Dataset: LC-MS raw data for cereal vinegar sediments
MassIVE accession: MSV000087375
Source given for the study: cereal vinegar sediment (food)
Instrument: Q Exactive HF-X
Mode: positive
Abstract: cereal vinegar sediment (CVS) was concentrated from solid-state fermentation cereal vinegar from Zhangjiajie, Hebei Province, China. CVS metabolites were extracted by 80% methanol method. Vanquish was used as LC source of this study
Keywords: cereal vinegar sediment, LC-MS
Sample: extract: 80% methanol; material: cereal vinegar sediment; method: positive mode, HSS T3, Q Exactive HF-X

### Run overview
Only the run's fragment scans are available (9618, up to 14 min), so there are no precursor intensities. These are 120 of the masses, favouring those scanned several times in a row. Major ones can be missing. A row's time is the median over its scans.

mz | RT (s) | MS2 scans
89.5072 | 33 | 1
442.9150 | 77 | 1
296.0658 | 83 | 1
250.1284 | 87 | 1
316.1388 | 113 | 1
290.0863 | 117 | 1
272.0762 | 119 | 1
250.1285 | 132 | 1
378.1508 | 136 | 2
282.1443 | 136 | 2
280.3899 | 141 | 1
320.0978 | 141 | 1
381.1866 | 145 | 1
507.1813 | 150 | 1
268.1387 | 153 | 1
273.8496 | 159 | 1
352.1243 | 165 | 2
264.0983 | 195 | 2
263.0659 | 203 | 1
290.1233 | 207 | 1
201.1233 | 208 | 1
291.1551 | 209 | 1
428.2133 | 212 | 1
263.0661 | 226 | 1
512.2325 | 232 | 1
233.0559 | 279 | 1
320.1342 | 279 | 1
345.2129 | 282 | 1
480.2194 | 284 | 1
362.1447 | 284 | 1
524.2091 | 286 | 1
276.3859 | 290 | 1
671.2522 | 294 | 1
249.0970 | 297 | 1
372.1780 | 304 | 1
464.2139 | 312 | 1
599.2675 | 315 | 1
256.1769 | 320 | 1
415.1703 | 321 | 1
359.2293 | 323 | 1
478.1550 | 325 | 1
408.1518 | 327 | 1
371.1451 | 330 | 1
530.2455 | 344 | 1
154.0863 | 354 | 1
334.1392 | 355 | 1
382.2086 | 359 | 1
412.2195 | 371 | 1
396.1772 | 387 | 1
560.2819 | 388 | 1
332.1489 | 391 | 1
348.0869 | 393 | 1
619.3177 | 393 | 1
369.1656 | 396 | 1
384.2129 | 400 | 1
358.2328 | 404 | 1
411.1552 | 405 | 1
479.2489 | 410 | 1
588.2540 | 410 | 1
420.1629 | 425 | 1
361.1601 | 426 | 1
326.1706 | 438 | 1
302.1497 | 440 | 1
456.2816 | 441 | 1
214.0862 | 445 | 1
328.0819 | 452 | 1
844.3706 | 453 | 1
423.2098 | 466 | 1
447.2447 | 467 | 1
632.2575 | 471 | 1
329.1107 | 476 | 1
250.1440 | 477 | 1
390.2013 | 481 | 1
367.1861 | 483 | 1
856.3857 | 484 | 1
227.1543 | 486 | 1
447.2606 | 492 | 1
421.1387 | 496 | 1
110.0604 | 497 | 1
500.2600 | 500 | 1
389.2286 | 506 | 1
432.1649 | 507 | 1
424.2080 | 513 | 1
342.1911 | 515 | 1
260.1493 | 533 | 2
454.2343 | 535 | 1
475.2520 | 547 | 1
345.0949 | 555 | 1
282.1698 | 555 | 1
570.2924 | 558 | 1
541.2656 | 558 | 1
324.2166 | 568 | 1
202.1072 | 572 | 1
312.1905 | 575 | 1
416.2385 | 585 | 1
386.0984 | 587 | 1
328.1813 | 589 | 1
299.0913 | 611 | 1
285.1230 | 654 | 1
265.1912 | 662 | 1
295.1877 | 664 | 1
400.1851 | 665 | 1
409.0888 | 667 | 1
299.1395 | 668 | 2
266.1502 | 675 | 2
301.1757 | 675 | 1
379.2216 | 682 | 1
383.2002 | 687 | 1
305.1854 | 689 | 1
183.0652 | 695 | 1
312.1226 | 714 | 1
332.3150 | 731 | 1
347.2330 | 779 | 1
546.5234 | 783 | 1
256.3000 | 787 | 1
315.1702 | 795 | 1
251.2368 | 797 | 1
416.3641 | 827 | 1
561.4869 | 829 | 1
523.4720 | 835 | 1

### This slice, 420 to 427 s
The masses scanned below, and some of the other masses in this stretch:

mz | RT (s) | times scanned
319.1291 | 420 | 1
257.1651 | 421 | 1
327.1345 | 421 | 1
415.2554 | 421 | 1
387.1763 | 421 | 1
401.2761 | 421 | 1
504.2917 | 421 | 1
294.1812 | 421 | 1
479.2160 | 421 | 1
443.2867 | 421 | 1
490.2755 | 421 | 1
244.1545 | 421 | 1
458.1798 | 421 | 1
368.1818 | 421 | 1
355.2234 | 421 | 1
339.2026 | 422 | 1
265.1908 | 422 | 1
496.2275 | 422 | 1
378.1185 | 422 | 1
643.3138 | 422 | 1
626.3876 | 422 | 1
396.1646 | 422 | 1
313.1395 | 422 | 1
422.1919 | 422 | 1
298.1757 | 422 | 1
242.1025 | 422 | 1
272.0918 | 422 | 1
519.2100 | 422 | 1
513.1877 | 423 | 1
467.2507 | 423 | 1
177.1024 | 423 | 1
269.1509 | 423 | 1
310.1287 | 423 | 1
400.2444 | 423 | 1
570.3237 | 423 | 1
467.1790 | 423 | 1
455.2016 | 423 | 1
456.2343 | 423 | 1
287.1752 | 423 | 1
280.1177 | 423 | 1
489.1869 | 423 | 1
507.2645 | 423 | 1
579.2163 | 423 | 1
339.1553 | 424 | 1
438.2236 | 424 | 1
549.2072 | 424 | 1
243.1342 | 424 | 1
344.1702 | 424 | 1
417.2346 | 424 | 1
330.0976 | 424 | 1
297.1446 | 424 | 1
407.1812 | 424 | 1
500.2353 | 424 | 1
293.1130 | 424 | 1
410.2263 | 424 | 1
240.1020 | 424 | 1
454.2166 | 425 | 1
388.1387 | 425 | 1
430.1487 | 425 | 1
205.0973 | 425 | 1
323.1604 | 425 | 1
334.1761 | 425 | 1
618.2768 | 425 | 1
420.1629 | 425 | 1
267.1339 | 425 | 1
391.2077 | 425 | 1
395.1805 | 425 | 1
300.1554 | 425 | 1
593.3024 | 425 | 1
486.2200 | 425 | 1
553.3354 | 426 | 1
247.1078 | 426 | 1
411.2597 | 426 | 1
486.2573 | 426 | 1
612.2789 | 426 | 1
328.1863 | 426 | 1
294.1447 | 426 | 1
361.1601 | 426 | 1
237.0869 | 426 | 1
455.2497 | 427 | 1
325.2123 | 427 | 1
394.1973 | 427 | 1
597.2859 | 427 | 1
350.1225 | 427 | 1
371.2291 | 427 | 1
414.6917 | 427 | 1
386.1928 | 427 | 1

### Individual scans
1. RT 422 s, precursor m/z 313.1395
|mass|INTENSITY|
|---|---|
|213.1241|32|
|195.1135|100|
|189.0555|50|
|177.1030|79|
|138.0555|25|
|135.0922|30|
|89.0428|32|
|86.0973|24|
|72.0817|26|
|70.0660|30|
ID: Ion formula probably C14H21N2O6+. (p = 0.72).
Annotated peaks: 70.0660 C4H8N+ | 72.0817 C4H10N+ | 86.0973 C5H12N+ | 135.0922 C8H11N2+ | 138.0555 C7H8NO2+ | 177.1030 C10H13N2O+ | 189.0555 C11H9O3+ | 195.1135 C10H15N2O2+ | 213.1241 C10H17N2O3+

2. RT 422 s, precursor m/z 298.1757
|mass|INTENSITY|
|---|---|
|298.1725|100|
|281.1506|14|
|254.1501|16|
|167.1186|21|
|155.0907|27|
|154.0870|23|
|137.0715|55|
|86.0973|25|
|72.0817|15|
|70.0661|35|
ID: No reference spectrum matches. No formula scored well. Precursor loses NH3 to 281.1506. Fragments with one fitting formula: 167.1186 C9H15N2O+, 154.0870 C8H12NO2+, 137.0715 C7H9N2O+, 86.0973 C5H12N+, 72.0817 C4H10N+, 70.0661 C4H8N+. Often a marker: 86.0973 (leucine or isoleucine immonium), 70.0661 (proline immonium); isomers are possible.

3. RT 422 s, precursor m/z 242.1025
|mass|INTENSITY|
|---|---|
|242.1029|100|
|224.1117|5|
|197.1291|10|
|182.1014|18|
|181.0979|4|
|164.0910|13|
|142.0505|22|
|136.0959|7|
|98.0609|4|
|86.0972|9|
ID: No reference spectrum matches. No formula scored well. Fragments with one fitting formula: 142.0505 C6H8NO3+, 98.0609 C5H8NO+, 86.0972 C5H12N+. Often a marker: 86.0972 (leucine or isoleucine immonium); isomers are possible.

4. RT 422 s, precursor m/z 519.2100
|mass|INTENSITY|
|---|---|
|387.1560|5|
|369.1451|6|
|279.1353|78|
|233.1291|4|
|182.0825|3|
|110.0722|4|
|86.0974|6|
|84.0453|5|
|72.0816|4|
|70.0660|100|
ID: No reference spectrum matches. No formula scored well. Fragments with one fitting formula: 86.0974 C5H12N+, 70.0660 C4H8N+. Often a marker: 70.0660 (proline immonium); isomers are possible.

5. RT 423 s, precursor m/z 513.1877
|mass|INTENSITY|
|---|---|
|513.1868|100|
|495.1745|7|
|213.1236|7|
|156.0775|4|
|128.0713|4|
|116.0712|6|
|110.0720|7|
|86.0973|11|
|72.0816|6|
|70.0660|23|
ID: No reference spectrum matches. Formula candidates: C27H25N6O5+, score 0.26. Fragments with one fitting formula: 156.0775 C6H10N3O2+, 128.0713 C6H10NO2+, 116.0712 C5H10NO2+, 110.0720 C5H8N3+, 86.0973 C5H12N+, 72.0816 C4H10N+, 70.0660 C4H8N+. Often a marker: 110.0720 (histidine immonium), 86.0973 (leucine or isoleucine immonium), 70.0660 (proline immonium); isomers are possible.

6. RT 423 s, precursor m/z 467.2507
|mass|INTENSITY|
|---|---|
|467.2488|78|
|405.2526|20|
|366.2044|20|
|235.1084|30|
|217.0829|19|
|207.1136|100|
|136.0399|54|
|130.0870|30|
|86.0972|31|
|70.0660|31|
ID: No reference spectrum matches. Formula candidates: C22H35N4O7+, score 0.09. Fragments with one fitting formula: 130.0870 C6H12NO2+, 86.0972 C5H12N+, 70.0660 C4H8N+. Often a marker: 86.0972 (leucine or isoleucine immonium), 70.0660 (proline immonium); isomers are possible.

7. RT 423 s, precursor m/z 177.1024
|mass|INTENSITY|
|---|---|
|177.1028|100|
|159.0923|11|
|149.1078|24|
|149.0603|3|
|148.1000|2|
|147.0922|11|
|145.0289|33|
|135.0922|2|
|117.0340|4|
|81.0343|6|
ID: Ion C10H13N2O+, likely [M+H]+ of C10H12N2O; structure open. (p = 0.73).
Annotated peaks: 81.0343 C5H5O+ | 117.0340 C8H5O+ | 135.0922 C8H11N2+ | 147.0922 C9H11N2+ | 149.1078 C9H13N2+ | 159.0923 C10H11N2+ | 177.1028 precursor

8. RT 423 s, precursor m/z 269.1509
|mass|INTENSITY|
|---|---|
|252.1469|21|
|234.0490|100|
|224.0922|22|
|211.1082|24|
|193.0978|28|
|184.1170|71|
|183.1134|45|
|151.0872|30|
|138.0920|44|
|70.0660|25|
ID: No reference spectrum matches. No formula scored well. Fragments with one fitting formula: 151.0872 C8H11N2O+, 138.0920 C8H12NO+, 70.0660 C4H8N+. Often a marker: 70.0660 (proline immonium); isomers are possible.

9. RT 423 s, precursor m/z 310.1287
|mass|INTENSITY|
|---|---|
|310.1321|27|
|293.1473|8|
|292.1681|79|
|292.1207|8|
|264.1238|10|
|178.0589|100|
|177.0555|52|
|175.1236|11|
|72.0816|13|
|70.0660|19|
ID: Ion C15H20NO6+, likely [M+H]+ of C15H19NO6; structure open. Much of the strong signal is not assigned to this ion.

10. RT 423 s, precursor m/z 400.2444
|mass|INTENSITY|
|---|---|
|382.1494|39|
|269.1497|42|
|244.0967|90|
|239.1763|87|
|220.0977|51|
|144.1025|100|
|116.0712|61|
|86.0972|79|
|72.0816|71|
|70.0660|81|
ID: Ion formula probably C19H34N3O6+. (p = 0.56).
Annotated peaks: 70.0660 C4H8N+ | 72.0816 C4H10N+ | 86.0972 C5H12N+ | 116.0712 C5H10NO2+ | 144.1025 C7H14NO2+ | 220.0977 C12H14NO3+ | 239.1763 C13H23N2O2+

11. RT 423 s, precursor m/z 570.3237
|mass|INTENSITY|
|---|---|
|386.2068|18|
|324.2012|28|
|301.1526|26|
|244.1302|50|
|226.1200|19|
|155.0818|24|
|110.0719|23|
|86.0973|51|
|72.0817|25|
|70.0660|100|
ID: Ion formula probably C25H44N7O8+. This spectrum alone may not be enough to confirm it. (p = 0.64).
Annotated peaks: 70.0660 C4H8N+ | 72.0817 C4H10N+ | 86.0973 C5H12N+ | 110.0719 C5H8N3+ | 155.0818 C7H11N2O2+ | 226.1200 C10H16N3O3+ | 244.1302 C10H18N3O4+ | 301.1526 C12H21N4O5+ | 324.2012 C10H26N7O5+ | 386.2068 C18H30N2O7+•

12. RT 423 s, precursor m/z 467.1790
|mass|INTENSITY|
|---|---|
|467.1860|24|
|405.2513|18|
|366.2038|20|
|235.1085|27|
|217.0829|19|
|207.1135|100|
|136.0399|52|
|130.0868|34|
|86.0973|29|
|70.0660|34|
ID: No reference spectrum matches. No formula scored well. Fragments with one fitting formula: 130.0868 C6H12NO2+, 86.0973 C5H12N+, 70.0660 C4H8N+. Often a marker: 86.0973 (leucine or isoleucine immonium), 70.0660 (proline immonium); isomers are possible.

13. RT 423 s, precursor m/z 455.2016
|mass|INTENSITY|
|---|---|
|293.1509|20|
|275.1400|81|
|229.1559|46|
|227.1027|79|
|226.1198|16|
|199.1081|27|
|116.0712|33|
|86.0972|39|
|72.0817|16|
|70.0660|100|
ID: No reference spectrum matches. No formula scored well. Precursor loses C6H10O5 to 293.1509, C6H12O6 to 275.1400. Fragments with one fitting formula: 116.0712 C5H10NO2+, 86.0972 C5H12N+, 72.0817 C4H10N+, 70.0660 C4H8N+. Often a marker: 86.0972 (leucine or isoleucine immonium), 70.0660 (proline immonium); isomers are possible.

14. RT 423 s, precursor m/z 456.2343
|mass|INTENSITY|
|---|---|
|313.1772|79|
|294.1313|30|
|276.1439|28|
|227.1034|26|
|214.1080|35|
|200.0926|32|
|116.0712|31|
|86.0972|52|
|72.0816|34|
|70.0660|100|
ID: Ion formula probably C21H34N3O8+. (p = 0.54).
Annotated peaks: 70.0660 C4H8N+ | 72.0816 C4H10N+ | 86.0972 C5H12N+ | 116.0712 C5H10NO2+ | 200.0926 C9H14NO4+ | 214.1080 C10H16NO4+ | 227.1034 C10H15N2O4+ | 294.1313 C10H20N3O7+ | 313.1772 C15H25N2O5+

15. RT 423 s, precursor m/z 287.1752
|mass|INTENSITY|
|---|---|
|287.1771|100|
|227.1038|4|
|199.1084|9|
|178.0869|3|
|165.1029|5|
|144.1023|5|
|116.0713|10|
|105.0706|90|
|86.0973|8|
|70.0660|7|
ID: Ion formula probably C17H23N2O2+. (p = 0.65).
Annotated peaks: 70.0660 C4H8N+ | 86.0973 C5H12N+ | 105.0706 C8H9+ | 116.0713 C5H10NO2+ | 144.1023 C7H14NO2+ | 165.1029 C9H13N2O+ | 287.1771 precursor

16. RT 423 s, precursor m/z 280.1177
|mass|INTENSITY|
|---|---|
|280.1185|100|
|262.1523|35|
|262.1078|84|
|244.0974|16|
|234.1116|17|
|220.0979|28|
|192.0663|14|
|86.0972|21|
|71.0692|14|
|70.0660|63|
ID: Ion formula C14H18NO5+; adduct and structure open. (p = 0.99).
Annotated peaks: 70.0660 C4H8N+ | 86.0972 C5H12N+ | 192.0663 C10H10NO3+ | 220.0979 C12H14NO3+ | 244.0974 C14H14NO3+ | 262.1078 C14H16NO4+ | 280.1185 precursor

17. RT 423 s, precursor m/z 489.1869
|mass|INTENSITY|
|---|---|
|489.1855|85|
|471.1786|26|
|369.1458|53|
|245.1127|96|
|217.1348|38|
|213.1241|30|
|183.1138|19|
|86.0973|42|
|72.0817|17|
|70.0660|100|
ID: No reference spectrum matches. No formula scored well. Precursor loses H2O to 471.1786. Fragments with one fitting formula: 86.0973 C5H12N+, 72.0817 C4H10N+, 70.0660 C4H8N+. Often a marker: 86.0973 (leucine or isoleucine immonium), 70.0660 (proline immonium); isomers are possible.

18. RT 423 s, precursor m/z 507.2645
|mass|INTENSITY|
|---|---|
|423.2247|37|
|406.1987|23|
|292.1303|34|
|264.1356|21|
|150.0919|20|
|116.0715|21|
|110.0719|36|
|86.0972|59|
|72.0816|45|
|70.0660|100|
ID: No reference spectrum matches. No formula scored well. Fragments with one fitting formula: 150.0919 C9H12NO+, 116.0715 C5H10NO2+, 110.0719 C5H8N3+, 86.0972 C5H12N+, 72.0816 C4H10N+, 70.0660 C4H8N+. Often a marker: 110.0719 (histidine immonium), 86.0972 (leucine or isoleucine immonium), 70.0660 (proline immonium); isomers are possible.

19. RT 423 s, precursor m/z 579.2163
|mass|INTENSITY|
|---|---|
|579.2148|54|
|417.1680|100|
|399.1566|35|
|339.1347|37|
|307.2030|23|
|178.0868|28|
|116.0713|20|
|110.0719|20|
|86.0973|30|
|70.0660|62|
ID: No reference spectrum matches. No formula scored well. Precursor loses C6H12O6 to 399.1566. Fragments with one fitting formula: 116.0713 C5H10NO2+, 110.0719 C5H8N3+, 86.0973 C5H12N+, 70.0660 C4H8N+. Often a marker: 110.0719 (histidine immonium), 86.0973 (leucine or isoleucine immonium), 70.0660 (proline immonium); isomers are possible.

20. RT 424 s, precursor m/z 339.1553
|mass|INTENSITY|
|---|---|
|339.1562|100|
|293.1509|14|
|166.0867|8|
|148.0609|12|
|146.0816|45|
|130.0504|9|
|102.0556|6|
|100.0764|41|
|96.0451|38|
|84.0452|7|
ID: Ion C16H23N2O6+, likely [M+H]+ of C16H22N2O6; structure open. (p = 0.95). Likely class: Carboxylic acids and derivatives.
Annotated peaks: 84.0452 C4H6NO+ | 96.0451 C5H6NO+ | 100.0764 C5H10NO+ | 102.0556 C4H8NO2+ | 130.0504 C5H8NO3+ | 146.0816 C6H12NO3+ | 148.0609 C5H10NO4+ | 166.0867 C9H12NO2+ | 293.1509 C15H21N2O4+ | 339.1562 precursor

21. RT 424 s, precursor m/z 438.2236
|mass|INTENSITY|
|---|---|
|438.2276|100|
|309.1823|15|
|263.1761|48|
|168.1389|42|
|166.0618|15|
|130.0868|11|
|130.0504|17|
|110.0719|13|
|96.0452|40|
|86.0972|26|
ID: Ion formula probably C21H32N3O7+. (p = 0.56).
Annotated peaks: 86.0972 C5H12N+ | 96.0452 C5H6NO+ | 110.0719 C5H8N3+ | 130.0504 C5H8NO3+ | 130.0868 C6H12NO2+ | 166.0618 C7H8N3O2+ | 168.1389 C10H18NO+ | 263.1761 C15H23N2O2+ | 309.1823 C16H25N2O4+ | 438.2276 precursor

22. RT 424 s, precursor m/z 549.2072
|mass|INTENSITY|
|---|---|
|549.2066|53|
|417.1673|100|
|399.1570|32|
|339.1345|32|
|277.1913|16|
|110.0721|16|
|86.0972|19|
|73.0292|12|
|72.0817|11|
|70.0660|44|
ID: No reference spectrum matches. No formula scored well. Precursor loses C5H8O4 to 417.1673. Fragments with one fitting formula: 110.0721 C5H8N3+, 86.0972 C5H12N+, 73.0292 C3H5O2+, 72.0817 C4H10N+, 70.0660 C4H8N+. Often a marker: 110.0721 (histidine immonium), 86.0972 (leucine or isoleucine immonium), 70.0660 (proline immonium); isomers are possible.

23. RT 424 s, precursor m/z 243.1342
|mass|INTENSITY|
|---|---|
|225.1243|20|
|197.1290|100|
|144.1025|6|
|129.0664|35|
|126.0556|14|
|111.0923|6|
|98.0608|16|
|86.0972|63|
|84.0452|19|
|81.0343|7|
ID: Ion formula C11H19N2O4+; adduct and structure open. (p = 1.00). Likely class: Carboxylic acids and derivatives.
Annotated peaks: 81.0343 C5H5O+ | 84.0452 C4H6NO+ | 86.0972 C5H12N+ | 98.0608 C5H8NO+ | 111.0923 C6H11N2+ | 126.0556 C6H8NO2+ | 129.0664 C5H9N2O2+ | 144.1025 C7H14NO2+ | 197.1290 C10H17N2O2+ | 225.1243 C11H17N2O3+

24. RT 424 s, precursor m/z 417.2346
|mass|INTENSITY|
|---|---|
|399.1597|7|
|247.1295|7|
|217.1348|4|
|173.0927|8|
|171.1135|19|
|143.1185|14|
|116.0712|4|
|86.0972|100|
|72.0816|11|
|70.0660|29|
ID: Ion formula probably C18H33N4O7+. (p = 0.56).
Annotated peaks: 70.0660 C4H8N+ | 72.0816 C4H10N+ | 86.0972 C5H12N+ | 116.0712 C5H10NO2+ | 143.1185 C7H15N2O+ | 171.1135 C8H15N2O2+ | 173.0927 C7H13N2O3+ | 247.1295 C10H19N2O5+

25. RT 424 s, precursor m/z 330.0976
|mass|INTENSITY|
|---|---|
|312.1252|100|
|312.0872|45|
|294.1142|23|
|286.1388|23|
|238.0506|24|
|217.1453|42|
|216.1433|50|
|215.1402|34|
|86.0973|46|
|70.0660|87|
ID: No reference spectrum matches. No formula scored well. Fragments with one fitting formula: 86.0973 C5H12N+, 70.0660 C4H8N+. Often a marker: 86.0973 (leucine or isoleucine immonium), 70.0660 (proline immonium); isomers are possible.

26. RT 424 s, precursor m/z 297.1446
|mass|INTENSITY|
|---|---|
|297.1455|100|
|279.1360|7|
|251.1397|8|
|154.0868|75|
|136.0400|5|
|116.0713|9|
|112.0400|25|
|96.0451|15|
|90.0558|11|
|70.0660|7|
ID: Ion formula C14H21N2O5+; adduct and structure open. (p = 1.00).
Annotated peaks: 70.0660 C4H8N+ | 90.0558 C3H8NO2+ | 96.0451 C5H6NO+ | 112.0400 C5H6NO2+ | 116.0713 C5H10NO2+ | 136.0400 C7H6NO2+ | 154.0868 C8H12NO2+ | 251.1397 C13H19N2O3+ | 279.1360 C14H19N2O4+ | 297.1455 precursor

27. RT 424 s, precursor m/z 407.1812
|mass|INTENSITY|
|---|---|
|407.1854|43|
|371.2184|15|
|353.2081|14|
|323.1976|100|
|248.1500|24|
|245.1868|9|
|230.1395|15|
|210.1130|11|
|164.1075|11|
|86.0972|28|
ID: Ion formula probably C20H27N2O7+. This spectrum alone may not be enough to confirm it. (p = 0.55).
Annotated peaks: 86.0972 C5H12N+ | 164.1075 C10H14NO+ | 210.1130 C11H16NO3+ | 230.1395 C11H20NO4+ | 248.1500 C11H22NO5+ | 323.1976 C17H27N2O4+ | 407.1854 precursor

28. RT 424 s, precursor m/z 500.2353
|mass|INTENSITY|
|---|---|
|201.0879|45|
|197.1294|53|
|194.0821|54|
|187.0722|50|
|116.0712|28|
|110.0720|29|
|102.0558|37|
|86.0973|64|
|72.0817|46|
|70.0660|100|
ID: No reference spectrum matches. Formula candidates: C21H34N5O9+, score 0.08. Fragments with one fitting formula: 116.0712 C5H10NO2+, 110.0720 C5H8N3+, 102.0558 C4H8NO2+, 86.0973 C5H12N+, 72.0817 C4H10N+, 70.0660 C4H8N+. Often a marker: 110.0720 (histidine immonium), 86.0973 (leucine or isoleucine immonium), 70.0660 (proline immonium); isomers are possible.

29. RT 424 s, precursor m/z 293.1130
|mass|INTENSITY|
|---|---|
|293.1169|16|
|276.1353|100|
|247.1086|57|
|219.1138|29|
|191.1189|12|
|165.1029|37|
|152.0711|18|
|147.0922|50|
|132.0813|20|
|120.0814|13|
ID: Ion formula probably C14H17N2O5+. (p = 0.86).
Annotated peaks: 120.0814 C8H10N+ | 132.0813 C9H10N+ | 147.0922 C9H11N2+ | 152.0711 C8H10NO2+ | 165.1029 C9H13N2O+ | 191.1189 C11H15N2O+ | 219.1138 C12H15N2O2+ | 247.1086 C13H15N2O3+ | 293.1169 precursor

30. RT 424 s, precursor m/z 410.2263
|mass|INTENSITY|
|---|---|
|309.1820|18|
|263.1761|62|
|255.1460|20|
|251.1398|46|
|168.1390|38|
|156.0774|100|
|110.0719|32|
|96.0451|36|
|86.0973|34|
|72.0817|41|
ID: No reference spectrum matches. No formula scored well. Fragments with one fitting formula: 168.1390 C10H18NO+, 156.0774 C6H10N3O2+, 110.0719 C5H8N3+, 96.0451 C5H6NO+, 86.0973 C5H12N+, 72.0817 C4H10N+. Often a marker: 110.0719 (histidine immonium), 86.0973 (leucine or isoleucine immonium); isomers are possible.

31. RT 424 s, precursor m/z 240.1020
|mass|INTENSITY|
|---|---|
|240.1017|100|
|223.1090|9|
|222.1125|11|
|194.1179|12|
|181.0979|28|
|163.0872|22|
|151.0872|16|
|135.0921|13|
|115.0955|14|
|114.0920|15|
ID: Ion formula probably C15H14NO2+. This ion alone may not settle the call.

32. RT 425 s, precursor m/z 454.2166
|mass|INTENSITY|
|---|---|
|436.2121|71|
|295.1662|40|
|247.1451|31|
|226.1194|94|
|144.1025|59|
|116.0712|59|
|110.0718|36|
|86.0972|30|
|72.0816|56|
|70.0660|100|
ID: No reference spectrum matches. No formula scored well. Fragments with one fitting formula: 144.1025 C7H14NO2+, 116.0712 C5H10NO2+, 110.0718 C5H8N3+, 86.0972 C5H12N+, 72.0816 C4H10N+, 70.0660 C4H8N+. Often a marker: 110.0718 (histidine immonium), 86.0972 (leucine or isoleucine immonium), 70.0660 (proline immonium); isomers are possible.

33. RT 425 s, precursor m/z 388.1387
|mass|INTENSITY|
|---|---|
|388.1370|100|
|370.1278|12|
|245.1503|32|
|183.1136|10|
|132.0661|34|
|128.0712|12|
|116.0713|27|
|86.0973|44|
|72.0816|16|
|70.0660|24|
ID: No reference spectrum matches. No formula scored well. Fragments with one fitting formula: 132.0661 C5H10NO3+, 128.0712 C6H10NO2+, 116.0713 C5H10NO2+, 86.0973 C5H12N+, 72.0816 C4H10N+, 70.0660 C4H8N+. Often a marker: 86.0973 (leucine or isoleucine immonium), 70.0660 (proline immonium); isomers are possible.

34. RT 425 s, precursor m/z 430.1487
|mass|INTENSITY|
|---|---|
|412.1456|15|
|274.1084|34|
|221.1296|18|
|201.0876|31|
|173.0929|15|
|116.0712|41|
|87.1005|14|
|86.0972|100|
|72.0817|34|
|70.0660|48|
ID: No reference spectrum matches. Formula candidates: C21H21N5NaO4+, score 0.14; C14H28N3O10S+, score 0.09. Fragments with one fitting formula: 173.0929 C7H13N2O3+, 116.0712 C5H10NO2+, 86.0972 C5H12N+, 72.0817 C4H10N+, 70.0660 C4H8N+. Often a marker: 86.0972 (leucine or isoleucine immonium), 70.0660 (proline immonium); isomers are possible.

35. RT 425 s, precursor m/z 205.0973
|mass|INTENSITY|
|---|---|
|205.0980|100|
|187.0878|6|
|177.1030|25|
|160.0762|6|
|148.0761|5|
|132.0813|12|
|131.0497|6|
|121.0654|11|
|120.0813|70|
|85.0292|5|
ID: [M+H]+ of C11H12N2O2; a weak lead is O=C1CNC(=O)C(Cc2ccccc2)N1 or something close to it. (p = 0.55). Likely class: Carboxylic acids and derivatives.
Annotated peaks: 85.0292 C4H5O2+ | 120.0813 C8H10N+ | 121.0654 C8H9O+ | 131.0497 C9H7O+ | 132.0813 C9H10N+ | 148.0761 C9H10NO+ | 160.0762 C10H10NO+ | 177.1030 C10H13N2O+ | 187.0878 C11H11N2O+ | 205.0980 precursor

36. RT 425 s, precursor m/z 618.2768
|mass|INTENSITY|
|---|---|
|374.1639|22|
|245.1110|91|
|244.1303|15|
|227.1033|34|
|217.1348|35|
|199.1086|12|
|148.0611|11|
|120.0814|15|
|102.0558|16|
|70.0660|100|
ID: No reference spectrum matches. No formula scored well. Fragments with one fitting formula: 148.0611 C5H10NO4+, 120.0814 C8H10N+, 102.0558 C4H8NO2+, 70.0660 C4H8N+. Often a marker: 70.0660 (proline immonium); isomers are possible.

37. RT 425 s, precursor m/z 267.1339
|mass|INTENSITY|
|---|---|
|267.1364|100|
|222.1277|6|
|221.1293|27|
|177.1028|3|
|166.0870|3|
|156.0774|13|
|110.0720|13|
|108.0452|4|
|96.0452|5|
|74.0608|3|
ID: Ion C13H19N2O4+, likely [M+H]+ of C13H18N2O4; structure open. (p = 0.81). Likely class: Carboxylic acids and derivatives.
Annotated peaks: 74.0608 C3H8NO+ | 96.0452 C5H6NO+ | 108.0452 C6H6NO+ | 166.0870 C9H12NO2+ | 177.1028 C10H13N2O+ | 221.1293 C12H17N2O2+ | 267.1364 precursor

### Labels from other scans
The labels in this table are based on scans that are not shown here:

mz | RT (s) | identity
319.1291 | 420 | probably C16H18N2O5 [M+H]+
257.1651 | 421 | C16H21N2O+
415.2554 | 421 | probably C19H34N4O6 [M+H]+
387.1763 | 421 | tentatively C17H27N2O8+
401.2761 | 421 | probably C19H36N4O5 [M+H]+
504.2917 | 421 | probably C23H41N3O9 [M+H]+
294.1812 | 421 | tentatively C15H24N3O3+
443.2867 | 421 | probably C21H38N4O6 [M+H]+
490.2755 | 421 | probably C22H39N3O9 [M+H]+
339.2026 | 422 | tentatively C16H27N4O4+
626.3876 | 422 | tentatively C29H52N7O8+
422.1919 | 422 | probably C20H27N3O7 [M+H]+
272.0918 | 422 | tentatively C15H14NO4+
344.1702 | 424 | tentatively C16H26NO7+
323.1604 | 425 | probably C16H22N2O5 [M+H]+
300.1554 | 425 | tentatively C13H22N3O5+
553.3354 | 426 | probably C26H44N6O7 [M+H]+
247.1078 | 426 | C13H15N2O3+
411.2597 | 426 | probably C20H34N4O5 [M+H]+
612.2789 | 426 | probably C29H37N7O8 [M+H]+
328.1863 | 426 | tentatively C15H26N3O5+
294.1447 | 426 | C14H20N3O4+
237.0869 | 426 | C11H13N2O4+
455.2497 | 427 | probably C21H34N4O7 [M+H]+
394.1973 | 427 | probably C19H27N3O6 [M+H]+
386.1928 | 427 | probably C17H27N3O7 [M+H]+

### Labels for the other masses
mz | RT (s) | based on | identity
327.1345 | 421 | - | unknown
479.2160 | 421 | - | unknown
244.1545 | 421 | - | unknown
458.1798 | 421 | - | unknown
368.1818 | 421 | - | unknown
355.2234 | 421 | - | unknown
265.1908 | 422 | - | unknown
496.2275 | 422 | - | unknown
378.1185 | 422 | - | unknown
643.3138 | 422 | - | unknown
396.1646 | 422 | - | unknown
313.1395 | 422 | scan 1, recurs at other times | tentatively C14H21N2O6+ (perhaps background, or a peak's tail)
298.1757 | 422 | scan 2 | unknown
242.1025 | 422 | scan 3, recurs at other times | unknown (perhaps background, or a peak's tail)
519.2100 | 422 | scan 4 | unknown
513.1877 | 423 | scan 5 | unknown
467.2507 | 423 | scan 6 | unknown
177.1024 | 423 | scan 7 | probably C10H12N2O [M+H]+
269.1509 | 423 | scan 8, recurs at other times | unknown (perhaps background, or a peak's tail)
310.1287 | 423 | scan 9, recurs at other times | probably C15H19NO6 [M+H]+ (the spectrum may be mixed) (perhaps background, or a peak's tail)
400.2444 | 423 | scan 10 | tentatively C19H34N3O6+
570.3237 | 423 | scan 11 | tentatively C25H44N7O8+
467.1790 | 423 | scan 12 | unknown
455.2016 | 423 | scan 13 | unknown
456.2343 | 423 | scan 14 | tentatively C21H34N3O8+
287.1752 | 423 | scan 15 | tentatively C17H23N2O2+
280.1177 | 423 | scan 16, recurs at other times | C14H18NO5+ (perhaps background, or a peak's tail)
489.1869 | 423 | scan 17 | unknown
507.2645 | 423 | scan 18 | unknown
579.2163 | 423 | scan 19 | unknown
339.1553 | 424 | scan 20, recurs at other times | probably C16H22N2O6 [M+H]+ (perhaps background, or a peak's tail)
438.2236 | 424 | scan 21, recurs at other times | tentatively C21H32N3O7+ (perhaps background, or a peak's tail)
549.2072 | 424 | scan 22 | unknown
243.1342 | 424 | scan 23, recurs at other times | C11H19N2O4+ (perhaps background, or a peak's tail)
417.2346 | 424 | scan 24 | tentatively C18H33N4O7+
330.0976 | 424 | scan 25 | unknown
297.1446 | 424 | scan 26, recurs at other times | C14H21N2O5+ (perhaps background, or a peak's tail)
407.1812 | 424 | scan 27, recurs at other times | tentatively C20H27N2O7+ (perhaps background, or a peak's tail)
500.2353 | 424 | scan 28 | unknown
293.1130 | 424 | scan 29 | tentatively C14H17N2O5+
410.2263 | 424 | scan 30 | unknown
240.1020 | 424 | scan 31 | tentatively C15H14NO2+
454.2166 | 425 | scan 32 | unknown
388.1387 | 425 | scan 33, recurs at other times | unknown (perhaps background, or a peak's tail)
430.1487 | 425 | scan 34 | unknown
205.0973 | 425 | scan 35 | tentatively O=C1CNC(=O)C(Cc2ccccc2)N1 or an isomer, C11H12N2O2 [M+H]+
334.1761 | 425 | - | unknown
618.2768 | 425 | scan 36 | unknown
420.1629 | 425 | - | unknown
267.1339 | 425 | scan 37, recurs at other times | probably C13H18N2O4 [M+H]+ (perhaps background, or a peak's tail)
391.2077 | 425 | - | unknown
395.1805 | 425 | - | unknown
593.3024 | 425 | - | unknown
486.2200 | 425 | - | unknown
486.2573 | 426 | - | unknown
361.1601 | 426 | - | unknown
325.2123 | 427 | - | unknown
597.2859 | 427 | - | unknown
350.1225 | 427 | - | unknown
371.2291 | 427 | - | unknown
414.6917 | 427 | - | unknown